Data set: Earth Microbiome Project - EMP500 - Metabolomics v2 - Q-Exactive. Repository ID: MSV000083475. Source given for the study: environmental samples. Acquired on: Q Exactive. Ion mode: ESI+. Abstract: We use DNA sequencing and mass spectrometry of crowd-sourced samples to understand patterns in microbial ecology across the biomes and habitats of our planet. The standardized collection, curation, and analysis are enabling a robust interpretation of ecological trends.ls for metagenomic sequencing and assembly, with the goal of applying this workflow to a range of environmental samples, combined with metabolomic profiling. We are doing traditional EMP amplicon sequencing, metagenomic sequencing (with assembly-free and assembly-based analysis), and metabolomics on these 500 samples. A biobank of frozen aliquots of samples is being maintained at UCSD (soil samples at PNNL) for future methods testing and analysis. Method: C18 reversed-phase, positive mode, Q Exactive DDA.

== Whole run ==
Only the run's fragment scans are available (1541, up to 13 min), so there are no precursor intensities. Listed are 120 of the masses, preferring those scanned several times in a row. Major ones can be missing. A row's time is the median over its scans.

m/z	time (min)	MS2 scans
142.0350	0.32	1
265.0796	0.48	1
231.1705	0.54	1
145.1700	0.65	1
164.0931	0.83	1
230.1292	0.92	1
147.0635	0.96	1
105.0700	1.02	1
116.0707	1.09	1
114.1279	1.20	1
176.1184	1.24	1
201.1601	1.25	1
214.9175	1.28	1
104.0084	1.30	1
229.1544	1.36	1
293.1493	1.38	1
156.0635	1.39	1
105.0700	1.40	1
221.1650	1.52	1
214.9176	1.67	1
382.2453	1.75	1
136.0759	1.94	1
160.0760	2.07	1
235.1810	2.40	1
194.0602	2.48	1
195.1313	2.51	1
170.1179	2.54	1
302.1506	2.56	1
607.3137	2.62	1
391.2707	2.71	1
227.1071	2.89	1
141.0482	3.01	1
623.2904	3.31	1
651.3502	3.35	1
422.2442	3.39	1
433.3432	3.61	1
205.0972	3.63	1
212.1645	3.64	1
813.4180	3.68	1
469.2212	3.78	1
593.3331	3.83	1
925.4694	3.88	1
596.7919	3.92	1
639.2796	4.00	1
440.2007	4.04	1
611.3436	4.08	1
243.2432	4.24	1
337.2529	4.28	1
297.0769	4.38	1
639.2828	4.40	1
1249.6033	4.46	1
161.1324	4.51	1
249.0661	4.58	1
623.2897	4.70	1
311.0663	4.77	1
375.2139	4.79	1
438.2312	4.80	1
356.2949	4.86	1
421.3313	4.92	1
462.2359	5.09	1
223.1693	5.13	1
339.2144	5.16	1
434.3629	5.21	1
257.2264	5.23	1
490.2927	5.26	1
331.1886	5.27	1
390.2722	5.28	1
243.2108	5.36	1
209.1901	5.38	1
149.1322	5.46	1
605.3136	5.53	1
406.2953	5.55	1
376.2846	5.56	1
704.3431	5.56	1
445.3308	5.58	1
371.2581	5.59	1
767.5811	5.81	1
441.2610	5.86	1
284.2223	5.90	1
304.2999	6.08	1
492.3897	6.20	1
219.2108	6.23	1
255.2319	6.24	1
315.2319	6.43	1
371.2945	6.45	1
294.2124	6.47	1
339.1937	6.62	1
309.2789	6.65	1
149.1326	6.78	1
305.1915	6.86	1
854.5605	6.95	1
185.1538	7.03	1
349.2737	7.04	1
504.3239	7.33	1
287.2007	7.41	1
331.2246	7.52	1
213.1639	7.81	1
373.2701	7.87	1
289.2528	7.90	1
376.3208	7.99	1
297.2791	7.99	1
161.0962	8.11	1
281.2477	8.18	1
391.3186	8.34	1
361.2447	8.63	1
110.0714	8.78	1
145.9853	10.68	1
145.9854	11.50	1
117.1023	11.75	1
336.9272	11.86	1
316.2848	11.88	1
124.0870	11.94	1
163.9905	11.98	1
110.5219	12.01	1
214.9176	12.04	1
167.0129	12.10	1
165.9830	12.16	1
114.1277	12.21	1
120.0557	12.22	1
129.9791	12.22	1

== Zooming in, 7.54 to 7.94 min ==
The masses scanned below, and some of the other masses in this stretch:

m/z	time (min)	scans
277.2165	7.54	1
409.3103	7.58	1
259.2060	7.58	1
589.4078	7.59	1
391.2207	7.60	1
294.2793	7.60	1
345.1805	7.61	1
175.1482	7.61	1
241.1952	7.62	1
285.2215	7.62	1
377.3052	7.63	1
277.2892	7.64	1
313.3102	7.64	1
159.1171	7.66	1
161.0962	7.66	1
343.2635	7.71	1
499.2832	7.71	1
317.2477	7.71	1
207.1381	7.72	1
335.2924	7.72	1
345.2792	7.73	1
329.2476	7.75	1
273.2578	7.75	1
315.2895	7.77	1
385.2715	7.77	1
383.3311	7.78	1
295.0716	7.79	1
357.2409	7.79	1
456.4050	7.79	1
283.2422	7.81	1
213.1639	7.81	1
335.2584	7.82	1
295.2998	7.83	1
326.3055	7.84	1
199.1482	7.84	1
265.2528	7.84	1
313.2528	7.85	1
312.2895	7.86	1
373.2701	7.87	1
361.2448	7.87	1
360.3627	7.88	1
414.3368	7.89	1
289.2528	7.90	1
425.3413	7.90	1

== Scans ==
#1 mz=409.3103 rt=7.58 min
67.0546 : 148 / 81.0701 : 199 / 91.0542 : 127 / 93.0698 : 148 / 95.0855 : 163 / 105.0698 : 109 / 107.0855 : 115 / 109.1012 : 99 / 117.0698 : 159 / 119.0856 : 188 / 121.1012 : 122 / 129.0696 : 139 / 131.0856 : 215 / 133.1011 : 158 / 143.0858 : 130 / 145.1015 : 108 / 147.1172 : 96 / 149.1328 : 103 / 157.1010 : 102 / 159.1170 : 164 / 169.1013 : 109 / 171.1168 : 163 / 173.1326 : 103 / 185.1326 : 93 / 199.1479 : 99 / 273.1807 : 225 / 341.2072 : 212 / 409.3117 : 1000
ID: Tentative composition C28H41O2+. (p = 0.60).
Fragment ions:
409.3117 C28H41O2+ (precursor)
199.1479 C15H19+
185.1326 C14H17+
173.1326 C13H17+
171.1168 C13H15+
169.1013 C13H13+
159.1170 C12H15+
157.1010 C12H13+
149.1328 C11H17+
147.1172 C11H15+
145.1015 C11H13+
143.0858 C11H11+
133.1011 C10H13+
131.0856 C10H11+
129.0696 C10H9+
121.1012 C9H13+
119.0856 C9H11+
117.0698 C9H9+
109.1012 C8H13+
107.0855 C8H11+
105.0698 C8H9+
95.0855 C7H11+
93.0698 C7H9+
91.0542 C7H7+
81.0701 C6H9+
67.0546 C5H7+

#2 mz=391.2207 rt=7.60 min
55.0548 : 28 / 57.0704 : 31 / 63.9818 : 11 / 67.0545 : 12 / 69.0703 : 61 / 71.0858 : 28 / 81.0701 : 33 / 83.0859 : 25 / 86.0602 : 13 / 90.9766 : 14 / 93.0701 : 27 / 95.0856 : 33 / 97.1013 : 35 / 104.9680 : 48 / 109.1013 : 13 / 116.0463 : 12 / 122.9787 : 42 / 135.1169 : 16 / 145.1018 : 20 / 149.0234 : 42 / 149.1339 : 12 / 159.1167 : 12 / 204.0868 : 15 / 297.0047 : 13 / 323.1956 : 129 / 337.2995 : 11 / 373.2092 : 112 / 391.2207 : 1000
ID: Losses from the precursor: H2O to 373.2092. Small ions: 159.1167 C12H15+, 135.1169 C10H15+, 109.1013 C8H13+, 97.1013 C7H13+, 95.0856 C7H11+, 93.0701 C7H9+, 86.0602 C4H8NO+, 83.0859 C6H11+, 81.0701 C6H9+, 71.0858 C5H11+, 69.0703 C5H9+, 67.0545 C5H7+.

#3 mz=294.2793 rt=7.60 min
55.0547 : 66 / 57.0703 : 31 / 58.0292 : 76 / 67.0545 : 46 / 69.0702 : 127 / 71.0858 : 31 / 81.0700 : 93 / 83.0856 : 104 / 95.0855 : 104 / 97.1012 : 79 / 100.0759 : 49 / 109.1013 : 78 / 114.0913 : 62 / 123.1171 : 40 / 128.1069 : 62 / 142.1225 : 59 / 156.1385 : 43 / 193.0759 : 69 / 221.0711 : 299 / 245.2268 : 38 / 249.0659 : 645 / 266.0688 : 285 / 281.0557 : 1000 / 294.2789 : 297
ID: Tentative composition C19H36NO+. This scan alone may not settle the call. Much of the strong signal is not assigned to this ion.

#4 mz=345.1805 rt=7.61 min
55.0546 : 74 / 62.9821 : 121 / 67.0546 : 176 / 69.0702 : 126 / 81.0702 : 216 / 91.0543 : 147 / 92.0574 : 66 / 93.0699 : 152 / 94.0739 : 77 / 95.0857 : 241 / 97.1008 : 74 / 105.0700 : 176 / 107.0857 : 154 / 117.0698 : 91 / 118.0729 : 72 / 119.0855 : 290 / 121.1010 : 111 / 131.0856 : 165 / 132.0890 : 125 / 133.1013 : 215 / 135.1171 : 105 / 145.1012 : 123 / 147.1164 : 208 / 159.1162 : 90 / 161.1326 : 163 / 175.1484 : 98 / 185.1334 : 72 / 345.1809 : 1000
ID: Tentative formulas, best first: C19H25N2O4+ 0.23. Small ions: 161.1326 C12H17+, 145.1012 C11H13+, 135.1171 C10H15+, 133.1013 C10H13+, 131.0856 C10H11+, 121.1010 C9H13+, 119.0855 C9H11+, 117.0698 C9H9+, 107.0857 C8H11+, 105.0700 C8H9+, 97.1008 C7H13+, 95.0857 C7H11+, 93.0699 C7H9+, 91.0543 C7H7+, 81.0702 C6H9+, 69.0702 C5H9+, 67.0546 C5H7+, 55.0546 C4H7+. Possible markers: 91.0543 (benzyl or tropylium).

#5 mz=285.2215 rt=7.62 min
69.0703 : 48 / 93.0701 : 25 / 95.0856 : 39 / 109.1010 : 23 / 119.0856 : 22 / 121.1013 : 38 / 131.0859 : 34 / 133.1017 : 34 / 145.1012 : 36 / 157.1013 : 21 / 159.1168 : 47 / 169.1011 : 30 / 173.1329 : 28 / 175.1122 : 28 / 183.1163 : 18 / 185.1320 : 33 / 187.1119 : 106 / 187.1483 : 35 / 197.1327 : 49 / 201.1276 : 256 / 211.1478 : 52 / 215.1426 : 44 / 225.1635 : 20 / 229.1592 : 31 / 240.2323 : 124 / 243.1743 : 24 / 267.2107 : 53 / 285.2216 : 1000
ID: Composition C20H29O+; not identified further. (p = 1.00).
Fragment ions:
285.2216 C20H29O+ (precursor)
267.2107 C20H27+ (H2O lost)
243.1743 C17H23O+ (C3H6 lost)
229.1592 C16H21O+ (C4H8 lost)
225.1635 C17H21+ (C3H8O lost)
215.1426 C15H19O+ (C5H10 lost)
211.1478 C16H19+ (C4H10O lost)
201.1276 C14H17O+ (C6H12 lost)
197.1327 C15H17+ (C5H12O lost)
187.1483 C14H19+ (C6H10O lost)
187.1119 C13H15O+ (C7H14 lost)
185.1320 C14H17+ (C6H12O lost)
183.1163 C14H15+ (C6H14O lost)
175.1122 C12H15O+ (C8H14 lost)
173.1329 C13H17+ (C7H12O lost)
169.1011 C13H13+ (C7H16O lost)
159.1168 C12H15+ (C8H14O lost)
157.1013 C12H13+ (C8H16O lost)
145.1012 C11H13+ (C9H16O lost)
133.1017 C10H13+ (C10H16O lost)
131.0859 C10H11+ (C10H18O lost)
121.1013 C9H13+ (C11H16O lost)
119.0856 C9H11+ (C11H18O lost)
109.1010 C8H13+ (C12H16O lost)
95.0856 C7H11+ (C13H18O lost)
93.0701 C7H9+ (C13H20O lost)
69.0703 C5H9+

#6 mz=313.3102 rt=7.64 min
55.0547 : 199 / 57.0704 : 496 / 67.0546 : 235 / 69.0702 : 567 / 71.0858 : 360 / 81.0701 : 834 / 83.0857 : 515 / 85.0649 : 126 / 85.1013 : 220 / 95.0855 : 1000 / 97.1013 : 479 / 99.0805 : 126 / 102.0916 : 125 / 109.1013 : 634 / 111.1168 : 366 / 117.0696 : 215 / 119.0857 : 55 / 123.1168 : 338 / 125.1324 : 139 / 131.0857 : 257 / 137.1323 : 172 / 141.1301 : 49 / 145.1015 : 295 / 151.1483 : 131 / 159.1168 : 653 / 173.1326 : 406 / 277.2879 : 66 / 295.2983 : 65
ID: Ion C20H41O2+, likely [M+H]+ of C20H40O2; structure open. (p = 0.86).
Chance of each structure for C20H40O2 [M+H]+:
eicosanoate, CCCCCCCCCCCCCCCCCCCC(=O)O: 0.11
[3-methyl-3-(4,8,12-trimethyltridecyl)oxiran-2-yl]methanol, CC(C)CCCC(C)CCCC(C)CCCC1(C)OC1CO: 0.06
3,7,11,15-tetramethylhexadec-2-ene-1,2-diol, CC(CCCC(C)CCCC(C)CCCC(C)C)=C(O)CO: 0.04
1-hydroxyicosan-3-one, CCCCCCCCCCCCCCCCCC(=O)CCO: 0.03
other: 0.76
Fragment ions:
151.1483 C11H19+
137.1323 C10H17+
125.1324 C9H17+ (C11H24O2 lost)
123.1168 C9H15+
111.1168 C8H15+
109.1013 C8H13+
99.0805 C6H11O+
97.1013 C7H13+
95.0855 C7H11+
85.1013 C6H13+
85.0649 C5H9O+
83.0857 C6H11+
81.0701 C6H9+
71.0858 C5H11+
69.0702 C5H9+
67.0546 C5H7+
57.0704 C4H9+
55.0547 C4H7+

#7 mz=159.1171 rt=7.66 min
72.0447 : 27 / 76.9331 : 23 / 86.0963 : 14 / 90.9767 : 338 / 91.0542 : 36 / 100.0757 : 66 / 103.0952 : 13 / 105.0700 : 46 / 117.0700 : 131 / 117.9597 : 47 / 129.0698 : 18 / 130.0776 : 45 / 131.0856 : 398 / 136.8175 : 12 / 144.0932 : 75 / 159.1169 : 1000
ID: Ion C12H15+, likely [M+H-H2O]+ of C12H16O; structure open. This scan alone may not settle the call. (p = 0.73).
Chance of each structure for C12H16O [M+H-H2O]+:
1,6-dimethyl-3,4-dihydro-2H-naphthalen-1-ol, Cc1ccc2c(c1)CCCC2(C)O: 0.08
4,6-dimethyl-1,2,3,4-tetrahydronaphthalen-1-ol, Cc1ccc2c(c1)C(C)CCC2O: 0.08
2,2,4-trimethyl-1,3-dihydroinden-1-ol, Cc1cccc2c1CC(C)(C)C2O: 0.04
2,2,6-trimethyl-1,3-dihydroinden-1-ol, Cc1ccc2c(c1)C(O)C(C)(C)C2: 0.03
other: 0.77
Fragment ions:
159.1169 C12H15+ (precursor)
144.0932 C11H12+•
131.0856 C10H11+ (C2H4 lost)
130.0776 C10H10+•
129.0698 C10H9+ (C2H6 lost)
117.0700 C9H9+ (C3H6 lost)
105.0700 C8H9+ (C4H6 lost)
91.0542 C7H7+ (C5H8 lost)

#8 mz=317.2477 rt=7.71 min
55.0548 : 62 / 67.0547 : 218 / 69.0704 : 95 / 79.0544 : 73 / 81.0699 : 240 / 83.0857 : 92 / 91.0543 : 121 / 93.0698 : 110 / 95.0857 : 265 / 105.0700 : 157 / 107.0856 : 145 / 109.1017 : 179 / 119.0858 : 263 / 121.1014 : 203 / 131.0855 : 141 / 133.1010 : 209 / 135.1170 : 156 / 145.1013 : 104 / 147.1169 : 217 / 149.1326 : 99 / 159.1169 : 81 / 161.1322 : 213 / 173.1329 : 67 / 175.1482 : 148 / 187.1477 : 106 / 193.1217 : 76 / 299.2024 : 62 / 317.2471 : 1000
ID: Composition C21H33O2+; not identified further. (p = 1.00).
Fragment ions:
317.2471 C21H33O2+ (precursor)
193.1217 C12H17O2+ (C9H16 lost)
187.1477 C14H19+ (C7H14O2 lost)
175.1482 C13H19+ (C8H14O2 lost)
173.1329 C13H17+ (C8H16O2 lost)
161.1322 C12H17+ (C9H16O2 lost)
159.1169 C12H15+ (C9H18O2 lost)
149.1326 C11H17+ (C10H16O2 lost)
147.1169 C11H15+ (C10H18O2 lost)
145.1013 C11H13+ (C10H20O2 lost)
135.1170 C10H15+ (C11H18O2 lost)
133.1010 C10H13+ (C11H20O2 lost)
131.0855 C10H11+ (C11H22O2 lost)
121.1014 C9H13+ (C12H20O2 lost)
119.0858 C9H11+ (C12H22O2 lost)
109.1017 C8H13+
107.0856 C8H11+
105.0700 C8H9+
95.0857 C7H11+
93.0698 C7H9+
91.0543 C7H7+
83.0857 C6H11+
81.0699 C6H9+
79.0544 C6H7+
69.0704 C5H9+
67.0547 C5H7+
55.0548 C4H7+

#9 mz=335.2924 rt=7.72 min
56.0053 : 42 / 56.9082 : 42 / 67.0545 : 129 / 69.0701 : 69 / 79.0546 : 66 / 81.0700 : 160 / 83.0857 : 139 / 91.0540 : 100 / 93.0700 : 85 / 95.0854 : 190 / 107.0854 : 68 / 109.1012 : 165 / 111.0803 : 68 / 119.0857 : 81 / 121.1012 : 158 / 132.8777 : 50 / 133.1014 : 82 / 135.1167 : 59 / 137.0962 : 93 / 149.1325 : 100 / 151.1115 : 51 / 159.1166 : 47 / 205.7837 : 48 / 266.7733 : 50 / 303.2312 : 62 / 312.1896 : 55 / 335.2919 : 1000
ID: Elutes with scan 6, and the two masses fit one molecule, C20H40O2, as [M+H]+ there and [M+Na]+ here. That would make the ion C20H40NaO2+.
Fragment ions:
335.2919 C20H40NaO2+ (precursor)
149.1325 C11H17+
135.1167 C10H15+
121.1012 C9H13+
111.0803 C7H11O+
109.1012 C8H13+
107.0854 C8H11+
95.0854 C7H11+
93.0700 C7H9+
83.0857 C6H11+
81.0700 C6H9+
79.0546 C6H7+
69.0701 C5H9+
67.0545 C5H7+

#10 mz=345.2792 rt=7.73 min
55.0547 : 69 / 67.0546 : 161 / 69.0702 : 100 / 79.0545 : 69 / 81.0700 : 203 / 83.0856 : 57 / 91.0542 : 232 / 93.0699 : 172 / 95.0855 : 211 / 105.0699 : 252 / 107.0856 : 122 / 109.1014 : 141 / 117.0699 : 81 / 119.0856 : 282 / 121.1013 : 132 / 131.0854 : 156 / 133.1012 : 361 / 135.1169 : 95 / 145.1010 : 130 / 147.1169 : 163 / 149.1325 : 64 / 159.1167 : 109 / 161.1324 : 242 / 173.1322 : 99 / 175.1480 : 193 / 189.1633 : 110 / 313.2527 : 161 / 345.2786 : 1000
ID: Probably FA 22:4;O methyl ester, C23H38O3, as [M+H-H2O]+. (p = 0.77).
Fragment ions:
345.2786 C23H37O2+ (precursor)
313.2527 C22H33O+ (CH4O lost)
189.1633 C14H21+ (C9H16O2 lost)
175.1480 C13H19+ (C10H18O2 lost)
173.1322 C13H17+ (C10H20O2 lost)
161.1324 C12H17+ (C11H20O2 lost)
159.1167 C12H15+ (C11H22O2 lost)
149.1325 C11H17+ (C12H20O2 lost)
147.1169 C11H15+ (C12H22O2 lost)
145.1010 C11H13+
135.1169 C10H15+
133.1012 C10H13+
131.0854 C10H11+
121.1013 C9H13+
119.0856 C9H11+
117.0699 C9H9+
109.1014 C8H13+
107.0856 C8H11+
105.0699 C8H9+
95.0855 C7H11+
93.0699 C7H9+
91.0542 C7H7+
83.0856 C6H11+
81.0700 C6H9+
79.0545 C6H7+
69.0702 C5H9+
67.0546 C5H7+
55.0547 C4H7+

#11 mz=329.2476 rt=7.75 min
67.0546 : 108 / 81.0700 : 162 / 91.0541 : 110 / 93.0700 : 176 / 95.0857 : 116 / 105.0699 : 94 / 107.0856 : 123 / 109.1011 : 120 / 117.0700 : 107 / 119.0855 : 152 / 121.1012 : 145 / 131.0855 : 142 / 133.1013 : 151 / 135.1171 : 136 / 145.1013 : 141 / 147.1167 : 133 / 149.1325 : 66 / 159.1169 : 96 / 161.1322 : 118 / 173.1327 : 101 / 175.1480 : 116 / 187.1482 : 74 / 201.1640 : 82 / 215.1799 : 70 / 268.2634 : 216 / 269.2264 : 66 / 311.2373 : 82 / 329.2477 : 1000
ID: Composition C22H33O2+; not identified further. (p = 1.00). Class: Fatty Acyls.
Fragment ions:
329.2477 C22H33O2+ (precursor)
311.2373 C22H31O+ (H2O lost)
269.2264 C20H29+ (C2H4O2 lost)
215.1799 C16H23+ (C6H10O2 lost)
201.1640 C15H21+ (C7H12O2 lost)
187.1482 C14H19+ (C8H14O2 lost)
175.1480 C13H19+ (C9H14O2 lost)
173.1327 C13H17+ (C9H16O2 lost)
161.1322 C12H17+ (C10H16O2 lost)
159.1169 C12H15+ (C10H18O2 lost)
149.1325 C11H17+ (C11H16O2 lost)
147.1167 C11H15+ (C11H18O2 lost)
145.1013 C11H13+ (C11H20O2 lost)
135.1171 C10H15+ (C12H18O2 lost)
133.1013 C10H13+ (C12H20O2 lost)
131.0855 C10H11+ (C12H22O2 lost)
121.1012 C9H13+
119.0855 C9H11+
117.0700 C9H9+
109.1011 C8H13+
107.0856 C8H11+
105.0699 C8H9+
95.0857 C7H11+
93.0700 C7H9+
91.0541 C7H7+
81.0700 C6H9+
67.0546 C5H7+

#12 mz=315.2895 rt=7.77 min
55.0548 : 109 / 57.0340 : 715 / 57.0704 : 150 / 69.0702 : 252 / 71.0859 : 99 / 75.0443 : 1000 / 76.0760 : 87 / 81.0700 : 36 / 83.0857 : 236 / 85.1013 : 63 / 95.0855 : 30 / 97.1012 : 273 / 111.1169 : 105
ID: Probably MG O-16:1, C19H38O3, as [M+H]+. (p = 0.75).
Fragment ions:
111.1169 C8H15+
97.1012 C7H13+
85.1013 C6H13+
83.0857 C6H11+
75.0443 C3H7O2+
71.0859 C5H11+
69.0702 C5H9+
57.0704 C4H9+
57.0340 C3H5O+
55.0548 C4H7+

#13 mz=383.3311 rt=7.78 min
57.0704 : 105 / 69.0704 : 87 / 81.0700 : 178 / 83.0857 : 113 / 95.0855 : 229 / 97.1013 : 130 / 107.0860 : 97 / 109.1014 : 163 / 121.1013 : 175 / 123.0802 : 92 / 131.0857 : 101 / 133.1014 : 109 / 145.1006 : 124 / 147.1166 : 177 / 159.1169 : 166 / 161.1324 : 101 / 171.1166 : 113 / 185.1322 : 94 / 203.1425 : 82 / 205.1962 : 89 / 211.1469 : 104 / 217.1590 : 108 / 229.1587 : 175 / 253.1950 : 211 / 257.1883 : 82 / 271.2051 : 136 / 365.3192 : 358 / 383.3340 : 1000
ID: Small ions: 171.1166 C13H15+, 161.1324 C12H17+, 159.1169 C12H15+, 147.1166 C11H15+, 133.1014 C10H13+, 131.0857 C10H11+, 123.0802 C8H11O+, 121.1013 C9H13+, 109.1014 C8H13+, 107.0860 C8H11+, 97.1013 C7H13+, 95.0855 C7H11+, 83.0857 C6H11+, 81.0700 C6H9+, 57.0704 C4H9+.

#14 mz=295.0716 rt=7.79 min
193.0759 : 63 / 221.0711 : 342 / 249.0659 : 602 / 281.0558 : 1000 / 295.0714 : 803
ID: Composition C16H11N2O4+; not identified further. (p = 0.99).
Fragment ions:
295.0714 C16H11N2O4+ (precursor)
281.0558 C15H9N2O4+ (CH2 lost)
249.0659 C15H9N2O2+ (CH2O2 lost)
221.0711 C14H9N2O+ (C2H2O3 lost)
193.0759 C13H9N2+ (C3H2O4 lost)

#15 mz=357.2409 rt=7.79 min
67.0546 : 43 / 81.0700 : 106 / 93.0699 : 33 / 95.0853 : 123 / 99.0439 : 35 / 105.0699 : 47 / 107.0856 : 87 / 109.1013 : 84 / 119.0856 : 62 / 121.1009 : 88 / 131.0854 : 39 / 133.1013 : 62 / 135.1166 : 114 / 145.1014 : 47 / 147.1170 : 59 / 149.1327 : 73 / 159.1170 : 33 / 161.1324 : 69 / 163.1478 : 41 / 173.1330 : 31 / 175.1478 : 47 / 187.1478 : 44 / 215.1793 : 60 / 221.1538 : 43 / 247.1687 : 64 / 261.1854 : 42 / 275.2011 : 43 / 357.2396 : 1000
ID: Small ions: 173.1330 C13H17+, 163.1478 C12H19+, 161.1324 C12H17+, 159.1170 C12H15+, 149.1327 C11H17+, 147.1170 C11H15+, 145.1014 C11H13+, 135.1166 C10H15+, 133.1013 C10H13+, 131.0854 C10H11+, 121.1009 C9H13+, 119.0856 C9H11+, 109.1013 C8H13+, 107.0856 C8H11+, 105.0699 C8H9+, 99.0439 C5H7O2+, 95.0853 C7H11+, 93.0699 C7H9+, 81.0700 C6H9+, 67.0546 C5H7+.

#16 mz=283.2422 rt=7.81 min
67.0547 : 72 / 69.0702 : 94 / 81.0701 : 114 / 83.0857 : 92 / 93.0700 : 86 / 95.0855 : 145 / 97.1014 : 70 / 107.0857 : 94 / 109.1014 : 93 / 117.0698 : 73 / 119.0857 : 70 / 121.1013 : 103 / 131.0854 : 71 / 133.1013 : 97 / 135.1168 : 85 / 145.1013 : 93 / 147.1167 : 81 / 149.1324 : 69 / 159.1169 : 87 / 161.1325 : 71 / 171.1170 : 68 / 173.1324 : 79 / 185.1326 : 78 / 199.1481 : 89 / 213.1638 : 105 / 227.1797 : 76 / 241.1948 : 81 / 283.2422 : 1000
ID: Composition C21H31+; not identified further. This scan alone may not settle the call. (p = 0.93).
Chance of each structure for C21H34O2 [M+H-2H2O]+:
C=CC1CCC2C3C(O)CC4CC(O)CCC4(C)C3CCC12C: 0.13
C=CC1CCC2C3CCC4CC(O)CCC4(C)C3CC(O)C12C: 0.07
other: 0.80
Fragment ions:
283.2422 C21H31+ (precursor)
241.1948 C18H25+ (C3H6 lost)
227.1797 C17H23+ (C4H8 lost)
213.1638 C16H21+ (C5H10 lost)
199.1481 C15H19+ (C6H12 lost)
185.1326 C14H17+ (C7H14 lost)
173.1324 C13H17+ (C8H14 lost)
171.1170 C13H15+ (C8H16 lost)
161.1325 C12H17+ (C9H14 lost)
159.1169 C12H15+ (C9H16 lost)
149.1324 C11H17+ (C10H14 lost)
147.1167 C11H15+ (C10H16 lost)
145.1013 C11H13+ (C10H18 lost)
135.1168 C10H15+ (C11H16 lost)
133.1013 C10H13+ (C11H18 lost)
131.0854 C10H11+ (C11H20 lost)
121.1013 C9H13+ (C12H18 lost)
119.0857 C9H11+ (C12H20 lost)
117.0698 C9H9+ (C12H22 lost)
109.1014 C8H13+ (C13H18 lost)
107.0857 C8H11+ (C13H20 lost)
97.1014 C7H13+ (C14H18 lost)
95.0855 C7H11+ (C14H20 lost)
93.0700 C7H9+ (C14H22 lost)
83.0857 C6H11+
81.0701 C6H9+
69.0702 C5H9+
67.0547 C5H7+

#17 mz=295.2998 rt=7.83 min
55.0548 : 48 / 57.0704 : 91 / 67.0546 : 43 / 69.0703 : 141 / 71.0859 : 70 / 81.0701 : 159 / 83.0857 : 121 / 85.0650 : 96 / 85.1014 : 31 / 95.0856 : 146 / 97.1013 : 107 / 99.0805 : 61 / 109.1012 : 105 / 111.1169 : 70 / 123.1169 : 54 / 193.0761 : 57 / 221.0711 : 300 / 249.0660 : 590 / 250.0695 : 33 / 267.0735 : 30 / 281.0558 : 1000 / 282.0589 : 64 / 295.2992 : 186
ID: Tentative composition C20H39O+. The call may need more than this one scan. Much of the strong signal is not assigned to this ion.

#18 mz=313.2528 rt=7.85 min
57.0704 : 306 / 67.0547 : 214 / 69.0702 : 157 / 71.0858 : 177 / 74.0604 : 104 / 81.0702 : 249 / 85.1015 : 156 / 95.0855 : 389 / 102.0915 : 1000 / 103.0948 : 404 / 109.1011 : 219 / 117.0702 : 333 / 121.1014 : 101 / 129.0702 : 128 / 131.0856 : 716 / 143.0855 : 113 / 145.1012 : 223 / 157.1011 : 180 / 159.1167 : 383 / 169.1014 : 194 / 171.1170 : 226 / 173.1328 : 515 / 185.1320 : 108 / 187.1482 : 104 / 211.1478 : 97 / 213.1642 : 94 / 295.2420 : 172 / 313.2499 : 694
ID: Losses from the precursor: H2O to 295.2420. Small ions: 173.1328 C13H17+, 171.1170 C13H15+, 169.1014 C13H13+, 159.1167 C12H15+, 157.1011 C12H13+, 145.1012 C11H13+, 143.0855 C11H11+, 131.0856 C10H11+, 129.0702 C10H9+, 121.1014 C9H13+, 117.0702 C9H9+, 109.1011 C8H13+, 102.0915 C5H12NO+, 95.0855 C7H11+, 85.1015 C6H13+, 81.0702 C6H9+, 74.0604 C3H8NO+, 71.0858 C5H11+, 69.0702 C5H9+, 67.0547 C5H7+, 57.0704 C4H9+.

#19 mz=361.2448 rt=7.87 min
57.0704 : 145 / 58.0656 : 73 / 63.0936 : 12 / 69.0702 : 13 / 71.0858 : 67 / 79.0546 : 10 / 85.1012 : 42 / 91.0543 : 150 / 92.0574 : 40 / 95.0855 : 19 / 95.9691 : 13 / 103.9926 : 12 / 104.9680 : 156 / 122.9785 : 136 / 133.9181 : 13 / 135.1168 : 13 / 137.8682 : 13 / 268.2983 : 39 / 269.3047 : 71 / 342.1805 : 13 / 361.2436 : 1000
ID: Small ions: 135.1168 C10H15+, 95.0855 C7H11+, 91.0543 C7H7+, 85.1012 C6H13+, 79.0546 C6H7+, 71.0858 C5H11+, 69.0702 C5H9+, 58.0656 C3H8N+. Possible markers: 91.0543 (benzyl or tropylium).

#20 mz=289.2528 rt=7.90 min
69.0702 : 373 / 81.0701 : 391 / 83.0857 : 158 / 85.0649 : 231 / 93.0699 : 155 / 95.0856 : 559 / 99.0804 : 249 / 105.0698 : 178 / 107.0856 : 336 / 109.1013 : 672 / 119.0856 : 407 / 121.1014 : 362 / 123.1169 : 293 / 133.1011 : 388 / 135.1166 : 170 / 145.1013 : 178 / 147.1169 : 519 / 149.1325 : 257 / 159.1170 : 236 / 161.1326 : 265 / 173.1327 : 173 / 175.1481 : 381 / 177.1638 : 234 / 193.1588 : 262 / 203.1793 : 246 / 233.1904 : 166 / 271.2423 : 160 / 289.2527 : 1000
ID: Composition C20H33O+; not identified further. (p = 1.00).
Fragment ions:
289.2527 C20H33O+ (precursor)
271.2423 C20H31+ (H2O lost)
233.1904 C16H25O+ (C4H8 lost)
203.1793 C15H23+ (C5H10O lost)
193.1588 C13H21O+ (C7H12 lost)
177.1638 C13H21+ (C7H12O lost)
175.1481 C13H19+ (C7H14O lost)
173.1327 C13H17+ (C7H16O lost)
161.1326 C12H17+ (C8H16O lost)
159.1170 C12H15+ (C8H18O lost)
149.1325 C11H17+ (C9H16O lost)
147.1169 C11H15+ (C9H18O lost)
145.1013 C11H13+ (C9H20O lost)
135.1166 C10H15+ (C10H18O lost)
133.1011 C10H13+ (C10H20O lost)
123.1169 C9H15+ (C11H18O lost)
121.1014 C9H13+ (C11H20O lost)
119.0856 C9H11+ (C11H22O lost)
109.1013 C8H13+ (C12H20O lost)
107.0856 C8H11+ (C12H22O lost)
105.0698 C8H9+ (C12H24O lost)
99.0804 C6H11O+ (C14H22 lost)
95.0856 C7H11+ (C13H22O lost)
93.0699 C7H9+ (C13H24O lost)
85.0649 C5H9O+
83.0857 C6H11+
81.0701 C6H9+
69.0702 C5H9+

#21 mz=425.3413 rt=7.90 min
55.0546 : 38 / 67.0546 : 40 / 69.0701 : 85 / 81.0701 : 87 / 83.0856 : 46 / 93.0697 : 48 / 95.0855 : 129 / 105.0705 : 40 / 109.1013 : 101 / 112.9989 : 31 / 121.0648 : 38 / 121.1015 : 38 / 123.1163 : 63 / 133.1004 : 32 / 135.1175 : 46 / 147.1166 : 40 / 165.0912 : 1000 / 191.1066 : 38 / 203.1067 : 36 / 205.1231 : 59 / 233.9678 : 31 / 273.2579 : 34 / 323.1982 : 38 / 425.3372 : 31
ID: [M+H]+ of C29H44O2; a weak lead is alpha-Tocotrienol, CC(C)=CCCC(C)=CCCC(C)=CCCC1(C)CCc2c(C)c(O)c(C)c(C)c2O1 or something close to it. (p = 0.52). Class: Prenol lipids.
Chance of each structure for C29H44O2 [M+H]+:
alpha-Tocotrienol, CC(C)=CCCC(C)=CCCC(C)=CCCC1(C)CCc2c(C)c(O)c(C)c(C)c2O1: 0.37
C=CC(=C(C)CCC=C(C)CCCC(C)C)C1(C)CCc2c(C)c(O)c(C)c(C)c2O1: 0.03
other: 0.60
Fragment ions:
425.3372 C29H45O2+ (precursor)
205.1231 C13H17O2+
165.0912 C10H13O2+
135.1175 C10H15+
123.1163 C9H15+
109.1013 C8H13+
95.0855 C7H11+
93.0697 C7H9+
83.0856 C6H11+
81.0701 C6H9+
69.0701 C5H9+
67.0546 C5H7+

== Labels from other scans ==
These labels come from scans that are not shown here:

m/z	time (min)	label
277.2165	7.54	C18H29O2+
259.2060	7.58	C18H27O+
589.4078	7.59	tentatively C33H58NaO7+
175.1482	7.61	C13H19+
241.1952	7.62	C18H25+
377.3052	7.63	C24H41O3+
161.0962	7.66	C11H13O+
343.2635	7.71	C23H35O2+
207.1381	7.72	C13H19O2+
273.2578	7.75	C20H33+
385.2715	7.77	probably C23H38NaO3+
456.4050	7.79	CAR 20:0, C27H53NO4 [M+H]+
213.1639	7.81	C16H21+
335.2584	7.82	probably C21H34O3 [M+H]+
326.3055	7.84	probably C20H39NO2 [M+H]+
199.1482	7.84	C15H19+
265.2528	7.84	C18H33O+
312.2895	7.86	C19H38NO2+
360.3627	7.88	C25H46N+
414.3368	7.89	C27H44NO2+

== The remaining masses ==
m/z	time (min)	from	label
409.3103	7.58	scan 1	tentatively C28H41O2+
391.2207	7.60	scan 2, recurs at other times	no label (perhaps background, or a peak's tail)
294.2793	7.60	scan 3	tentatively C19H36NO+ (the spectrum may be mixed)
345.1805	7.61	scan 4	no label
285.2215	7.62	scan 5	C20H29O+
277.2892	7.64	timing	probably [M+H-2H2O]+ of the molecule that gives 313.3102 (C20H40O2)
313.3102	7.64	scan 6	probably C20H40O2 [M+H]+
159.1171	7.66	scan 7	probably C12H16O [M+H-H2O]+
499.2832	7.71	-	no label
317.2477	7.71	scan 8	C21H33O2+
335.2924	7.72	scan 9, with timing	probably [M+Na]+ of the molecule that gives 313.3102 (C20H40O2)
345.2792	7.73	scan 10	likely FA 22:4;O methyl ester, C23H38O3 [M+H-H2O]+
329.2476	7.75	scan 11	C22H33O2+
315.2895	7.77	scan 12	likely MG O-16:1, C19H38O3 [M+H]+
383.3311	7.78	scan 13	no label
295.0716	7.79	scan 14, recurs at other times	C16H11N2O4+ (perhaps background, or a peak's tail)
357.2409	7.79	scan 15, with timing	probably [M+Na]+ of the molecule that gives 335.2584 (C21H34O3)
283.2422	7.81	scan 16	probably C21H31+
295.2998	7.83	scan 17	tentatively C20H39O+ (the spectrum may be mixed)
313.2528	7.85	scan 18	no label
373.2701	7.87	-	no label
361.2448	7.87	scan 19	no label
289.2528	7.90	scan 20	C20H33O+
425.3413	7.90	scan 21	tentatively alpha-Tocotrienol or an isomer, C29H44O2 [M+H]+

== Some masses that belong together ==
- At 7.64 min, 3 masses probably come from one molecule, C20H40O2: 313.3102 [M+H]+, 335.2924 [M+Na]+ and 277.2892 [M+H-2H2O]+.
- At 7.82 min, 2 masses probably come from one molecule, C21H34O3: 335.2584 [M+H]+ and 357.2409 [M+Na]+.